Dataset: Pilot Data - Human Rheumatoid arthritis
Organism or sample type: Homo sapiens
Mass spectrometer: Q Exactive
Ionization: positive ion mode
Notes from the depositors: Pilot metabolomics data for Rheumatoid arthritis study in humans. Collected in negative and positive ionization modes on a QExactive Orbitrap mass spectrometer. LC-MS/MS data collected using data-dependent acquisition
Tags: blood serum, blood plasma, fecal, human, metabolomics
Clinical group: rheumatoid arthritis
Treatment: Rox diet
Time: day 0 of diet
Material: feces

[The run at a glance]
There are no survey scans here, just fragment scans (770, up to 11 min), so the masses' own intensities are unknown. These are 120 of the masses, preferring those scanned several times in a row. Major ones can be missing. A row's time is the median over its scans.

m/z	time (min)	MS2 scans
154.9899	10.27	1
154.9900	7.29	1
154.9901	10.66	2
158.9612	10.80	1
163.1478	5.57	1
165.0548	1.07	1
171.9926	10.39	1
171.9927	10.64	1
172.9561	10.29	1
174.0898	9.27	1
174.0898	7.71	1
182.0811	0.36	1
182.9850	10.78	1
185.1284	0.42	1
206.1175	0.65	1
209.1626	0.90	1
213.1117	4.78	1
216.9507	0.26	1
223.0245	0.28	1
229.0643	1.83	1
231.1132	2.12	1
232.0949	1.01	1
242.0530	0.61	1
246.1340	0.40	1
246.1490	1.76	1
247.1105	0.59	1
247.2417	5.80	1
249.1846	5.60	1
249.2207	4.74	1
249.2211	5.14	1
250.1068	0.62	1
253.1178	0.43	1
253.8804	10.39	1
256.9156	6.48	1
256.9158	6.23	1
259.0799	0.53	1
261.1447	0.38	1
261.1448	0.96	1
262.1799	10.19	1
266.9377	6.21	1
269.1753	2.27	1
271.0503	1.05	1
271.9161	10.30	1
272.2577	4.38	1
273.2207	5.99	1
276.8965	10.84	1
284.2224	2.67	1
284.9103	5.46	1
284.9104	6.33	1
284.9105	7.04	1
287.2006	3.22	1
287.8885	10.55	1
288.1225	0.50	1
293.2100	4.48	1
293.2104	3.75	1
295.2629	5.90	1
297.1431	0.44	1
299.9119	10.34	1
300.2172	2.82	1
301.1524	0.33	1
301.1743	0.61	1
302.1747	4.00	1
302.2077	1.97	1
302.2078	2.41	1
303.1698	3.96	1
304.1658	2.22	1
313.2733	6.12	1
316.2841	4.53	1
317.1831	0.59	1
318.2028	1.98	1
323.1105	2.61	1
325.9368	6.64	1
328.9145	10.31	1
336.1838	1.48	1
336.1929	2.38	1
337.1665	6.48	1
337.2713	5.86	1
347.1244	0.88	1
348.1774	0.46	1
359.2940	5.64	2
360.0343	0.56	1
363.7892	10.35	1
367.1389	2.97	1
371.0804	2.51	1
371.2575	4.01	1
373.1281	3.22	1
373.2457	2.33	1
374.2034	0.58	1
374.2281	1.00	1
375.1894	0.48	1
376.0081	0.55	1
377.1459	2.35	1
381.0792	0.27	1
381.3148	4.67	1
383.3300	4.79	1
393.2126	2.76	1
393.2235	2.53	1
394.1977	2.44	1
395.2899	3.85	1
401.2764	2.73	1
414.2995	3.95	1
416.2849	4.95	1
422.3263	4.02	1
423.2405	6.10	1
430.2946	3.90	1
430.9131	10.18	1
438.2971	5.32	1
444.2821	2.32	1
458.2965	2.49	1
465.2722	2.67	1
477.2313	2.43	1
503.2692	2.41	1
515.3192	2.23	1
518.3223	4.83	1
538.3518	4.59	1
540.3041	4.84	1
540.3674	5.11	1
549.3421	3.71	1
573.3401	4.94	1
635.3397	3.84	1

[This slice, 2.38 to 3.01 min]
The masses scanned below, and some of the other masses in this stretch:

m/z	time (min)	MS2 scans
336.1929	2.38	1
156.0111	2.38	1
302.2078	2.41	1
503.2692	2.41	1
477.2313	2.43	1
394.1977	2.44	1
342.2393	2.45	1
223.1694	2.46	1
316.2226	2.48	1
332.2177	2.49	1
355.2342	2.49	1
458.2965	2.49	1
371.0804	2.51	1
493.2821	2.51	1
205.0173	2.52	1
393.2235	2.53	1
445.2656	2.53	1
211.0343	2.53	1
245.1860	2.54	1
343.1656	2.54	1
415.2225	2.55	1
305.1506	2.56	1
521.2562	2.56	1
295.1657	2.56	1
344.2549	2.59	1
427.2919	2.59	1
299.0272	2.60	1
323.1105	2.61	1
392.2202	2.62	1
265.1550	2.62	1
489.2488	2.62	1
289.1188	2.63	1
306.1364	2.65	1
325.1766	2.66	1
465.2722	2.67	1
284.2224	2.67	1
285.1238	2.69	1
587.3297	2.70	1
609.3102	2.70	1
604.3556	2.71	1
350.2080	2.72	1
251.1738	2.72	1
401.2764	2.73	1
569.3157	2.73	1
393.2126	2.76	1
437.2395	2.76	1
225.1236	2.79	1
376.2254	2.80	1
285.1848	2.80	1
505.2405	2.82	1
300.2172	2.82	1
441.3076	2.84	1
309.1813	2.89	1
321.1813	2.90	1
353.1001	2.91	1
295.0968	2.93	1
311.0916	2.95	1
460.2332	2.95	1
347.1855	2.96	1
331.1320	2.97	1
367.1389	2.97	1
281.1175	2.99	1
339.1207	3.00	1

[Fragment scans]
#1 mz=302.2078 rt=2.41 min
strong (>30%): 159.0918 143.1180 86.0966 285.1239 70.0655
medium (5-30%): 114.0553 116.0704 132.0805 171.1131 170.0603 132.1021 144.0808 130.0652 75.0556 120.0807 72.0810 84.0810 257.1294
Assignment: C14H28N3O4+; most likely C14H27N3O4 as [M+H]+. No structure assigned. Confidence 0.91.
Peaks: 70.0655 C4H8N+; 72.0810 C4H10N+; 75.0556 C2H7N2O+; 84.0810 C5H10N+; 86.0966 C5H12N+; 114.0553 C5H8NO2+ (loss of C9H20N2O2); 116.0704 C5H10NO2+ (loss of C9H18N2O2); 120.0807 C8H10N+; 130.0652 C9H8N+; 132.0805 C9H10N+; 132.1021 C6H14NO2+ (loss of C8H14N2O2); 143.1180 C7H15N2O+ (loss of C7H13NO3); 144.0808 C10H10N+; 159.0918 C10H11N2+; 171.1131 C8H15N2O2+ (loss of C6H13NO2)

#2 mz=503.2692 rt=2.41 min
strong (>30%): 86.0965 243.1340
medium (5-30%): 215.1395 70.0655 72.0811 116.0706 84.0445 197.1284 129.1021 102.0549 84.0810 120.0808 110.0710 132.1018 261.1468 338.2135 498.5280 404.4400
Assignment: C22H39N4O9+; most likely C22H38N4O9 as [M+H]+. No structure assigned. Confidence 0.97.
Peaks: 70.0655 C4H8N+; 72.0811 C4H10N+; 84.0445 C4H6NO+; 84.0810 C5H10N+; 86.0965 C5H12N+; 102.0549 C4H8NO2+; 110.0710 C5H8N3+; 116.0706 C5H10NO2+; 120.0808 C8H10N+; 129.1021 C6H13N2O+; 132.1018 C6H14NO2+; 197.1284 C10H17N2O2+; 215.1395 C10H19N2O3+; 243.1340 C11H19N2O4+

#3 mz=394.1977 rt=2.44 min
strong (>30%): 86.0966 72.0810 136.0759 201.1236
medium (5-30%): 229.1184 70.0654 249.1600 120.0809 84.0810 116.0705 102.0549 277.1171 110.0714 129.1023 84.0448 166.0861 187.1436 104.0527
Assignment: [M+H]+ of C19H27N3O6; a weak lead is Glu-Val-Phe, CC(C)C(NC(=O)C(N)CCC(=O)O)C(=O)NC(Cc1ccccc1)C(=O)O or something close to it. Confidence 0.51.
Peaks: 70.0654 C4H8N+; 72.0810 C4H10N+; 84.0448 C4H6NO+; 84.0810 C5H10N+; 86.0966 C5H12N+; 102.0549 C4H8NO2+; 110.0714 C5H8N3+; 116.0705 C5H10NO2+; 120.0809 C8H10N+; 129.1023 C6H13N2O+; 136.0759 C8H10NO+; 166.0861 C9H12NO2+; 187.1436 C9H19N2O2+; 201.1236 C9H17N2O3+ (loss of C10H11NO3); 229.1184 C10H17N2O4+ (loss of C9H11NO2); 249.1600 C14H21N2O2+ (loss of C5H7NO4); 277.1171 C14H17N2O4+ (loss of C5H11NO2)

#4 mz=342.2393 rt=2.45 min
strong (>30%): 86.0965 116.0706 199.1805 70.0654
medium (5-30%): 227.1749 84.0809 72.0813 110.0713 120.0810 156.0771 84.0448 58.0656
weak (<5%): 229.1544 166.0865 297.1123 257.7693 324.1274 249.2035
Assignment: [M+H]+ of C17H31N3O4; a weak lead is Ile-Ile-Pro, CCC(C)C(N)C(=O)NC(C(=O)N1CCCC1C(=O)O)C(C)CC or something close to it. Confidence 0.52. Class: Carboxylic acids and derivatives.
Peaks: 58.0656 C3H8N+; 70.0654 C4H8N+; 72.0813 C4H10N+; 84.0448 C4H6NO+; 84.0809 C5H10N+; 86.0965 C5H12N+; 110.0713 C5H8N3+; 116.0706 C5H10NO2+; 120.0810 C8H10N+; 156.0771 C6H10N3O2+ (loss of C11H22O2); 166.0865 C9H12NO2+ (loss of C8H20N2O2); 199.1805 C11H23N2O+ (loss of C6H9NO3); 227.1749 C12H23N2O2+ (loss of C5H9NO2); 229.1544 C11H21N2O3+ (loss of C6H11NO)
Ranked candidates for C17H31N3O4 [M+H]+: Ile-Ile-Pro, CCC(C)C(N)C(=O)NC(C(=O)N1CCCC1C(=O)O)C(C)CC: 25%; Ile-Leu-Pro, CCC(C)C(N)C(=O)NC(CC(C)C)C(=O)N1CCCC1C(=O)O: 8%; Leu-Ile-Pro, CCC(C)C(NC(=O)C(N)CC(C)C)C(=O)N1CCCC1C(=O)O: 5%; Leu-Leu-Pro, CC(C)CC(N)C(=O)NC(CC(C)C)C(=O)N1CCCC1C(=O)O: 5%; not listed: 57%

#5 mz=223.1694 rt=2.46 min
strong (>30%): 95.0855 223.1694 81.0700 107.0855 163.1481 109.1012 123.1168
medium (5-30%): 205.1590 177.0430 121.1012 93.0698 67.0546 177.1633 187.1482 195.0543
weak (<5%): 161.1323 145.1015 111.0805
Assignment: Ion formula C14H23O2+; adduct and structure open. Confidence 1.00.
Peaks: 67.0546 C5H7+ (loss of C9H16O2); 81.0700 C6H9+ (loss of C8H14O2); 93.0698 C7H9+ (loss of C7H14O2); 95.0855 C7H11+ (loss of C7H12O2); 107.0855 C8H11+ (loss of C6H12O2); 109.1012 C8H13+ (loss of C6H10O2); 111.0805 C7H11O+ (loss of C7H12O); 121.1012 C9H13+ (loss of C5H10O2); 123.1168 C9H15+ (loss of C5H8O2); 145.1015 C11H13+; 161.1323 C12H17+ (loss of C2H6O2); 163.1481 C12H19+ (loss of C2H4O2); 177.1633 C13H21+ (loss of CH2O2); 187.1482 C14H19+ (loss of 2 H2O); 205.1590 C14H21O+ (loss of H2O); 223.1694 C14H23O2+ (precursor)

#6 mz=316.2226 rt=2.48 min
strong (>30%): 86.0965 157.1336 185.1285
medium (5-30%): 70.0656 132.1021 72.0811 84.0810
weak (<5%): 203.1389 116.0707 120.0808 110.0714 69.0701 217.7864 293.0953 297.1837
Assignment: C15H30N3O4+; most likely C15H29N3O4 as [M+H]+. No structure assigned. Confidence 0.98.
Peaks: 70.0656 C4H8N+; 72.0811 C4H10N+; 84.0810 C5H10N+; 86.0965 C5H12N+; 116.0707 C5H10NO2+; 132.1021 C6H14NO2+ (loss of C9H16N2O2); 157.1336 C8H17N2O+ (loss of C7H13NO3); 185.1285 C9H17N2O2+ (loss of C6H13NO2); 203.1389 C9H19N2O3+ (loss of C6H11NO)
Ranked candidates for C15H29N3O4 [M+H]+: Ala-Ile-Ile, CCC(C)C(NC(=O)C(NC(=O)C(C)N)C(C)CC)C(=O)O: 8%; Ala-Ile-Leu, CCC(C)C(NC(=O)C(C)N)C(=O)NC(CC(C)C)C(=O)O: 6%; Ala-Leu-Ile, CCC(C)C(NC(=O)C(CC(C)C)NC(=O)C(C)N)C(=O)O: 5%; Ala-Leu-Leu, CC(C)CC(NC(=O)C(CC(C)C)NC(=O)C(C)N)C(=O)O: 3%; not listed: 78%

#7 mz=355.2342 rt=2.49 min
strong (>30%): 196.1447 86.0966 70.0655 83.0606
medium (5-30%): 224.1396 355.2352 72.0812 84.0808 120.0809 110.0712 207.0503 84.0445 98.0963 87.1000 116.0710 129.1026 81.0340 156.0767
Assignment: Best ion formula, uncertain: C17H31N4O4+. Another ion of the same compound would help confirm this. Confidence 0.51.
Peaks: 70.0655 C4H8N+; 72.0812 C4H10N+; 81.0340 C5H5O+; 83.0606 C4H7N2+; 84.0445 C4H6NO+; 84.0808 C5H10N+; 86.0966 C5H12N+; 98.0963 C6H12N+; 110.0712 C5H8N3+; 116.0710 C5H10NO2+; 120.0809 C8H10N+; 129.1026 C6H13N2O+; 156.0767 C6H10N3O2+ (loss of C11H21NO2); 196.1447 C10H18N3O+ (loss of C7H13NO3); 224.1396 C11H18N3O2+ (loss of C6H13NO2); 355.2352 C17H31N4O4+ (precursor)

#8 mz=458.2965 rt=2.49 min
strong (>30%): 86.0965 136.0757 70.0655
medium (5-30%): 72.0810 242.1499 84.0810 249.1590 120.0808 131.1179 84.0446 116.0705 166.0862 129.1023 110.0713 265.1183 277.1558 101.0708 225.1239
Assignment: C21H40N5O6+; most likely C21H39N5O6 as [M+H]+. No structure assigned. Confidence 0.94.
Peaks: 70.0655 C4H8N+; 72.0810 C4H10N+; 84.0446 C4H6NO+; 84.0810 C5H10N+; 86.0965 C5H12N+; 101.0708 C4H9N2O+; 110.0713 C5H8N3+; 116.0705 C5H10NO2+; 120.0808 C8H10N+; 129.1023 C6H13N2O+; 131.1179 C6H15N2O+; 136.0757 C8H10NO+; 166.0862 C9H12NO2+; 225.1239 C11H17N2O3+; 242.1499 C11H20N3O3+; 249.1590 C14H21N2O2+
Ranked candidates for C21H39N5O6 [M+H]+: CCC(C)C(N)C(=O)NC(CCC(N)=O)C(=O)NC(C(=O)NC(C(=O)O)C(C)C)C(C)C (in silico): 6%; CC(C)CC(N)C(=O)NC(CCC(N)=O)C(=O)NC(C(=O)NC(C(=O)O)C(C)C)C(C)C (in silico): 4%; not listed: 90%

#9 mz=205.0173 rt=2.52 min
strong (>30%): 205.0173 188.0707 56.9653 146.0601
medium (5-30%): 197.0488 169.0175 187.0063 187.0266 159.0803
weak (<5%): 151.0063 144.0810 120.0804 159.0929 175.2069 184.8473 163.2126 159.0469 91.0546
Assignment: Neutral losses: H2O to 187.0063.

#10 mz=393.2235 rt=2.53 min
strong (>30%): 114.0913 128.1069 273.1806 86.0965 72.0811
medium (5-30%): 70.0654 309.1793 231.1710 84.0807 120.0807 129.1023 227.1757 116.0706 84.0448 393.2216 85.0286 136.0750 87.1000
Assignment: C17H33N2O8+; most likely C17H32N2O8 as [M+H]+. No structure assigned. Confidence 0.85.
Peaks: 70.0654 C4H8N+; 72.0811 C4H10N+; 84.0448 C4H6NO+; 84.0807 C5H10N+; 85.0286 C4H5O2+; 86.0965 C5H12N+; 114.0913 C6H12NO+; 116.0706 C5H10NO2+; 120.0807 C8H10N+; 128.1069 C7H14NO+; 129.1023 C6H13N2O+; 136.0750 C8H10NO+; 227.1757 C12H23N2O2+ (loss of C5H10O6); 231.1710 C11H23N2O3+ (loss of C6H10O5); 273.1806 C13H25N2O4+ (loss of C4H8O4); 393.2216 C17H33N2O8+ (precursor)

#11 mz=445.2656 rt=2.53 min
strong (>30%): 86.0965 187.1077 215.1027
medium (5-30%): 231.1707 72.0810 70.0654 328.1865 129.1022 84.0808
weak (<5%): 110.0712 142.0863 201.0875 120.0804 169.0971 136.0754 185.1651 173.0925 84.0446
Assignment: C20H37N4O7+; most likely C20H36N4O7 as [M+H]+. No structure assigned. Confidence 0.98.
Peaks: 70.0654 C4H8N+; 72.0810 C4H10N+; 84.0808 C5H10N+; 86.0965 C5H12N+; 110.0712 C5H8N3+; 129.1022 C6H13N2O+; 142.0863 C7H12NO2+; 187.1077 C8H15N2O3+; 215.1027 C9H15N2O4+; 231.1707 C11H23N2O3+; 328.1865 C15H26N3O5+ (loss of C5H11NO2)

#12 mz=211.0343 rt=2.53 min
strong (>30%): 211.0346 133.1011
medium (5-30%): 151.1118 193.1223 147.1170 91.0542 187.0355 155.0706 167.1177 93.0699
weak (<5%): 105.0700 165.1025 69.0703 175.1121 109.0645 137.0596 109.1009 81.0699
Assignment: No annotation.

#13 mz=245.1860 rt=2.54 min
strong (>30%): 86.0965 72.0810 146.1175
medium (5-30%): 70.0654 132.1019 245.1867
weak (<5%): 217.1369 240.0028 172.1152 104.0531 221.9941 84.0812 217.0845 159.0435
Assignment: C12H25N2O3+; most likely C12H24N2O3 as [M+H]+. No structure assigned. Confidence 0.97.
Peaks: 70.0654 C4H8N+ (loss of C8H17NO3); 72.0810 C4H10N+ (loss of C8H15NO3); 86.0965 C5H12N+ (loss of C7H13NO3); 132.1019 C6H14NO2+ (loss of C6H11NO); 146.1175 C7H16NO2+ (loss of C5H9NO); 245.1867 C12H25N2O3+ (precursor)

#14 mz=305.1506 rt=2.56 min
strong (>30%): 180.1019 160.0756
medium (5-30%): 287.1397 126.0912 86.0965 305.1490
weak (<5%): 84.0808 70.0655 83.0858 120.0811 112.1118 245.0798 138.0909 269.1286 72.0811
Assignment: Ion formula C16H21N2O4+; adduct and structure open. Confidence 0.99.
Peaks: 84.0808 C5H10N+; 86.0965 C5H12N+; 126.0912 C7H12NO+ (loss of C9H9NO3); 160.0756 C10H10NO+ (loss of C6H11NO3); 180.1019 C10H14NO2+ (loss of C6H7NO2); 287.1397 C16H19N2O3+ (loss of H2O); 305.1490 C16H21N2O4+ (precursor)

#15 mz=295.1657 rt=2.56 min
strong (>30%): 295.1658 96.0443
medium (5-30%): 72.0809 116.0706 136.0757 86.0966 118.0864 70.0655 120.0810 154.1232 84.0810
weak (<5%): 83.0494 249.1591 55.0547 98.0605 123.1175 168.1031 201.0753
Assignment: Best ion formula, uncertain: C15H23N2O4+. A better scan would help confirm this. Confidence 0.84.
Peaks: 55.0547 C4H7+; 70.0655 C4H8N+; 72.0809 C4H10N+; 83.0494 C5H7O+; 84.0810 C5H10N+; 86.0966 C5H12N+; 96.0443 C5H6NO+ (loss of C10H17NO3); 98.0605 C5H8NO+ (loss of C10H15NO3); 116.0706 C5H10NO2+ (loss of C10H13NO2); 118.0864 C5H12NO2+ (loss of C10H11NO2); 120.0810 C8H10N+ (loss of C7H13NO4); 123.1175 C9H15+ (loss of C6H8N2O4); 136.0757 C8H10NO+ (loss of C7H13NO3); 154.1232 C9H16NO+ (loss of C6H7NO3); 249.1591 C14H21N2O2+ (loss of CH2O2); 295.1658 C15H23N2O4+ (precursor)

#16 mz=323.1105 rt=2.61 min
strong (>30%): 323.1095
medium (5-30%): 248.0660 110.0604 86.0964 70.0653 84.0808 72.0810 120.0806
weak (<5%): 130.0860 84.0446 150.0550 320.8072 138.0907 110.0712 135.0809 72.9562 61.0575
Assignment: Low-mass fragments fit 135.0809 C9H11O+, 120.0806 C8H10N+, 110.0712 C5H8N3+, 110.0604 C6H8NO+, 86.0964 C5H12N+, 84.0808 C5H10N+, 84.0446 C4H6NO+, 72.0810 C4H10N+, 70.0653 C4H8N+. Possible markers: 120.0806 (phenylalanine immonium), 86.0964 (leucine or isoleucine immonium), 84.0808 (lysine or pipecolate immonium).

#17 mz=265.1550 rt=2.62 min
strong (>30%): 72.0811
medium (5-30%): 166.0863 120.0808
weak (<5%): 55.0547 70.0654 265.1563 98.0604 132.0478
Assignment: [M+H]+ of C14H20N2O3; probably Valylphenylalanine, CC(C)C(N)C(=O)NC(Cc1ccccc1)C(=O)O or a near isomer. Confidence 0.86.
Peaks: 55.0547 C4H7+; 72.0811 C4H10N+ (loss of C10H11NO3); 120.0808 C8H10N+ (loss of C6H11NO3); 166.0863 C9H12NO2+ (loss of C5H9NO); 265.1563 C14H21N2O3+ (precursor)
Ranked candidates for C14H20N2O3 [M+H]+: Valylphenylalanine, CC(C)C(N)C(=O)NC(Cc1ccccc1)C(=O)O: 38%; not listed: 62%

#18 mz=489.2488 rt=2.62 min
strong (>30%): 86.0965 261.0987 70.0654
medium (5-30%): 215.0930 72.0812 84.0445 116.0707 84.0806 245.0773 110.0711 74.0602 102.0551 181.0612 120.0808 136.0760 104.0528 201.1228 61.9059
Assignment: Tentative formulas, best first: C28H33N4O4+ 0.09; C21H33N10O2S+ 0.09. Low-mass fragments fit 136.0760 C8H10NO+, 120.0808 C8H10N+, 116.0707 C5H10NO2+, 110.0711 C5H8N3+, 102.0551 C4H8NO2+, 86.0965 C5H12N+, 84.0806 C5H10N+, 84.0445 C4H6NO+, 74.0602 C3H8NO+, 72.0812 C4H10N+, 70.0654 C4H8N+. Possible markers: 86.0965 (leucine or isoleucine immonium), 84.0445 (glutamate or glutamine fragment), 70.0654 (proline immonium).

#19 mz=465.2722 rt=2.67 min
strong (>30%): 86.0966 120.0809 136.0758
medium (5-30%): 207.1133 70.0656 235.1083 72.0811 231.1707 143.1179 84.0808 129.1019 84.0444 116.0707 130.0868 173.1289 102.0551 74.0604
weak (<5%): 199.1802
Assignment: Best ion formula, uncertain: C23H37N4O6+. Confidence 0.71.
Peaks: 70.0656 C4H8N+; 72.0811 C4H10N+; 74.0604 C3H8NO+; 84.0444 C4H6NO+; 84.0808 C5H10N+; 86.0966 C5H12N+; 102.0551 C4H8NO2+; 116.0707 C5H10NO2+; 120.0809 C8H10N+; 129.1019 C6H13N2O+; 130.0868 C6H12NO2+; 136.0758 C8H10NO+; 143.1179 C7H15N2O+; 173.1289 C8H17N2O2+; 199.1802 C11H23N2O+; 207.1133 C11H15N2O2+; 231.1707 C11H23N2O3+; 235.1083 C12H15N2O3+

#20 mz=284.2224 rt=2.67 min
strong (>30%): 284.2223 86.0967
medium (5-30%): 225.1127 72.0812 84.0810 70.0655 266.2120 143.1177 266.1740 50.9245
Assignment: Best ion formula, uncertain: C16H30NO3+. Confidence 0.80.
Peaks: 70.0655 C4H8N+; 72.0812 C4H10N+; 84.0810 C5H10N+; 86.0967 C5H12N+ (loss of C11H18O3); 266.2120 C16H28NO2+ (loss of H2O); 284.2223 C16H30NO3+ (precursor)

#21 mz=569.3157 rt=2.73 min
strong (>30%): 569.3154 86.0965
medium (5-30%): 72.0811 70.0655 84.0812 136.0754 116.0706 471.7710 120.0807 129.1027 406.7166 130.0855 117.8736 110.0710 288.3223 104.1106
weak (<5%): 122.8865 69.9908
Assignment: Tentative formulas, best first: C39H41N2O2+ 0.21. Low-mass fragments fit 129.1027 C6H13N2O+, 120.0807 C8H10N+, 116.0706 C5H10NO2+, 110.0710 C5H8N3+, 86.0965 C5H12N+, 84.0812 C5H10N+, 72.0811 C4H10N+, 70.0655 C4H8N+. Possible markers: 120.0807 (phenylalanine immonium), 110.0710 (histidine immonium), 86.0965 (leucine or isoleucine immonium).

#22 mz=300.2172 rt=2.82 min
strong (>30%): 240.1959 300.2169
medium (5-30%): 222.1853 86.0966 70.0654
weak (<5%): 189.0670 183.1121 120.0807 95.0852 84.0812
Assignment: C16H30NO4+; most likely C16H29NO4 as [M+H]+. No structure assigned. Confidence 0.87.
Peaks: 70.0654 C4H8N+; 86.0966 C5H12N+; 222.1853 C14H24NO+ (loss of C2H6O3); 240.1959 C14H26NO2+ (loss of C2H4O2); 300.2169 C16H30NO4+ (precursor)
Ranked candidates for C16H29NO4 [M+H]+: CC(=O)OC1CCC(CCCCCCCC(=O)O)NC1C (in silico): 14%; CCCCCC=CCCCNC(C(=O)O)C(C)OC(C)=O: 10%; 10-methoxy-10-oxo-9-piperidin-1-yldecanoic acid, COC(=O)C(CCCCCCCC(=O)O)N1CCCCC1: 3%; not listed: 73%

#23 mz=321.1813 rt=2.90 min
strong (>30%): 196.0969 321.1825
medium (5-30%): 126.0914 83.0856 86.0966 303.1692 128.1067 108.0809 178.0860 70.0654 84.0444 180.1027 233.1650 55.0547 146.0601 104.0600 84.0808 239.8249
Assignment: Best ion formula, uncertain: C17H25N2O4+. Confidence 0.81.
Peaks: 55.0547 C4H7+; 70.0654 C4H8N+; 83.0856 C6H11+; 84.0444 C4H6NO+; 84.0808 C5H10N+; 86.0966 C5H12N+; 108.0809 C7H10N+; 126.0914 C7H12NO+ (loss of C10H13NO3); 128.1067 C7H14NO+ (loss of C10H11NO3); 146.0601 C9H8NO+ (loss of C8H17NO3); 178.0860 C10H12NO2+ (loss of C7H13NO2); 180.1027 C10H14NO2+ (loss of C7H11NO2); 196.0969 C10H14NO3+ (loss of C7H11NO); 233.1650 C14H21N2O+ (loss of C3H4O3); 303.1692 C17H23N2O3+ (loss of H2O); 321.1825 C17H25N2O4+ (precursor)

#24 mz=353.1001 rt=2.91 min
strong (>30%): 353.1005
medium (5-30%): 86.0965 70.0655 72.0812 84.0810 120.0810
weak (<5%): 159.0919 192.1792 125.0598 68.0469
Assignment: Tentative formulas, best first: C12H21N2O8S+ 0.12. Low-mass fragments fit 159.0919 C10H11N2+, 125.0598 C7H9O2+, 120.0810 C8H10N+, 86.0965 C5H12N+, 84.0810 C5H10N+, 72.0812 C4H10N+, 70.0655 C4H8N+. Possible markers: 159.0919 (tryptophan immonium), 120.0810 (phenylalanine immonium), 86.0965 (leucine or isoleucine immonium).

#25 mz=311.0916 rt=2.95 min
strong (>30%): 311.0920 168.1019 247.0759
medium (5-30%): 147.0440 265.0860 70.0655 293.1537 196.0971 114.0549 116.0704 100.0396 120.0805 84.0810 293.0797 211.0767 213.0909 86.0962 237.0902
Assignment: Neutral losses: CH2O2 to 265.0860, CH2O2 + H2O to 247.0759. Low-mass fragments fit 120.0805 C8H10N+, 116.0704 C5H10NO2+, 114.0549 C5H8NO2+, 100.0396 C4H6NO2+, 86.0962 C5H12N+, 84.0810 C5H10N+, 70.0655 C4H8N+.

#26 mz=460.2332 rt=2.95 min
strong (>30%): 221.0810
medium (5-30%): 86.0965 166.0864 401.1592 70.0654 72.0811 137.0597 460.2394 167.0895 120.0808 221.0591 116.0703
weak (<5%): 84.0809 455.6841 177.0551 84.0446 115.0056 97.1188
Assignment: Tentative formulas, best first: C25H34NO7+ 0.59. Assuming C25H34NO7+: peaks explained: 401.1592 C22H25O7+, 221.0810 C12H13O4+, 221.0591 C15H9O2+, 166.0864 C9H12NO2+, 137.0597 C8H9O2+. Neutral losses: C3H9N to 401.1592.

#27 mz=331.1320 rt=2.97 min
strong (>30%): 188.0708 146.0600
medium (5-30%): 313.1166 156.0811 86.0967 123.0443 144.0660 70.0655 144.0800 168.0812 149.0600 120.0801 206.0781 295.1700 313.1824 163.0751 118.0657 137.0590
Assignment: Tentative formulas, best first: C14H23N2O5S+ 0.42; C17H20ClN4O+ 0.17. Low-mass fragments fit 156.0811 C11H10N+, 144.0660 C6H10NO3+, 123.0443 C7H7O2+, 120.0801 C8H10N+, 118.0657 C8H8N+, 86.0967 C5H12N+, 70.0655 C4H8N+.

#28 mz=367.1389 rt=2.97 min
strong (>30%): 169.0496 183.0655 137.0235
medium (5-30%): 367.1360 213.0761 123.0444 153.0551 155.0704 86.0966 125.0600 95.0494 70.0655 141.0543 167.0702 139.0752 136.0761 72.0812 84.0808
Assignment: Low-mass fragments fit 155.0704 C8H11O3+, 153.0551 C8H9O3+, 136.0761 C8H10NO+, 125.0600 C7H9O2+, 123.0444 C7H7O2+, 95.0494 C6H7O+, 86.0966 C5H12N+, 84.0808 C5H10N+, 72.0812 C4H10N+, 70.0655 C4H8N+. Possible markers: 86.0966 (leucine or isoleucine immonium).

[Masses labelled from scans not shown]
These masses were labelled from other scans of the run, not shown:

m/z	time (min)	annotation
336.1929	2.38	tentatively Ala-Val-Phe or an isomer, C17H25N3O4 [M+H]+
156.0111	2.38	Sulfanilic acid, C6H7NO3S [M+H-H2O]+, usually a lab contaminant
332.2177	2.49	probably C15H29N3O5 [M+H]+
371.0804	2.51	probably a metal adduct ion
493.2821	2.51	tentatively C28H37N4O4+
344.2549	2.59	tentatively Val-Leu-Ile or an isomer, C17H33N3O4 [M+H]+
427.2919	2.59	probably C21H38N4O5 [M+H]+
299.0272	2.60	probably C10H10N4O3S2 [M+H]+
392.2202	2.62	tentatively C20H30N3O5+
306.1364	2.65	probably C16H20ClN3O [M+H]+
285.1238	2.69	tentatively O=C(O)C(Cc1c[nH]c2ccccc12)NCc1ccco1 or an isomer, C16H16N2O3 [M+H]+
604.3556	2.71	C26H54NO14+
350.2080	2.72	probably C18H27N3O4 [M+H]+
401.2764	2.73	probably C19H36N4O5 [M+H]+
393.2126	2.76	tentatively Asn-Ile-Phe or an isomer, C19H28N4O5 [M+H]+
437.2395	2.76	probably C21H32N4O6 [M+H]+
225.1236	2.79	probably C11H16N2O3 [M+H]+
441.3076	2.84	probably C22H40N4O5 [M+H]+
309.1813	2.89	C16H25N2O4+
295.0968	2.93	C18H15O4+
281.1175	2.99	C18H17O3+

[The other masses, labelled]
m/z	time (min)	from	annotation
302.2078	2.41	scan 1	probably C14H27N3O4 [M+H]+
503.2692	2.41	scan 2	probably C22H38N4O9 [M+H]+
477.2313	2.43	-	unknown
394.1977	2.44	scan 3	tentatively Glu-Val-Phe or an isomer, C19H27N3O6 [M+H]+
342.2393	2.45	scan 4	tentatively Ile-Ile-Pro or an isomer, C17H31N3O4 [M+H]+
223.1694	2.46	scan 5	C14H23O2+
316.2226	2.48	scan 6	probably C15H29N3O4 [M+H]+
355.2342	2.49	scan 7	tentatively C17H31N4O4+
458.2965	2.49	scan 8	probably C21H39N5O6 [M+H]+
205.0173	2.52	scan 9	unknown
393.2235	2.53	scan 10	probably C17H32N2O8 [M+H]+
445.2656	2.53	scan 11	probably C20H36N4O7 [M+H]+
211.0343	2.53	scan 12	unknown
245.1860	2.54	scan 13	probably C12H24N2O3 [M+H]+
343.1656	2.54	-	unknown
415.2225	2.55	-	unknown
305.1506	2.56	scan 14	C16H21N2O4+
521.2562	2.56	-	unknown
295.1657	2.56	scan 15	tentatively C15H23N2O4+
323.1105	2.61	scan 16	unknown
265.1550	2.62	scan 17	likely Valylphenylalanine or an isomer, C14H20N2O3 [M+H]+
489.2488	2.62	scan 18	unknown
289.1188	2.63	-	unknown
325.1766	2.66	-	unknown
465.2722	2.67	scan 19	tentatively C23H37N4O6+
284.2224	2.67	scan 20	tentatively C16H30NO3+
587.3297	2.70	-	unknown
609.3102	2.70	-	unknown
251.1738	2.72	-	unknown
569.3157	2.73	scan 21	unknown
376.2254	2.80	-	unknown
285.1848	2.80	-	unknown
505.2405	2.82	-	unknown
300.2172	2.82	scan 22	probably C16H29NO4 [M+H]+
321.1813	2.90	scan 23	tentatively C17H25N2O4+
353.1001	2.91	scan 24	unknown
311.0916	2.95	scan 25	unknown
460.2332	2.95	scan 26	unknown
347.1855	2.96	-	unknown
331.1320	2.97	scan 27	unknown
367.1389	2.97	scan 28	unknown
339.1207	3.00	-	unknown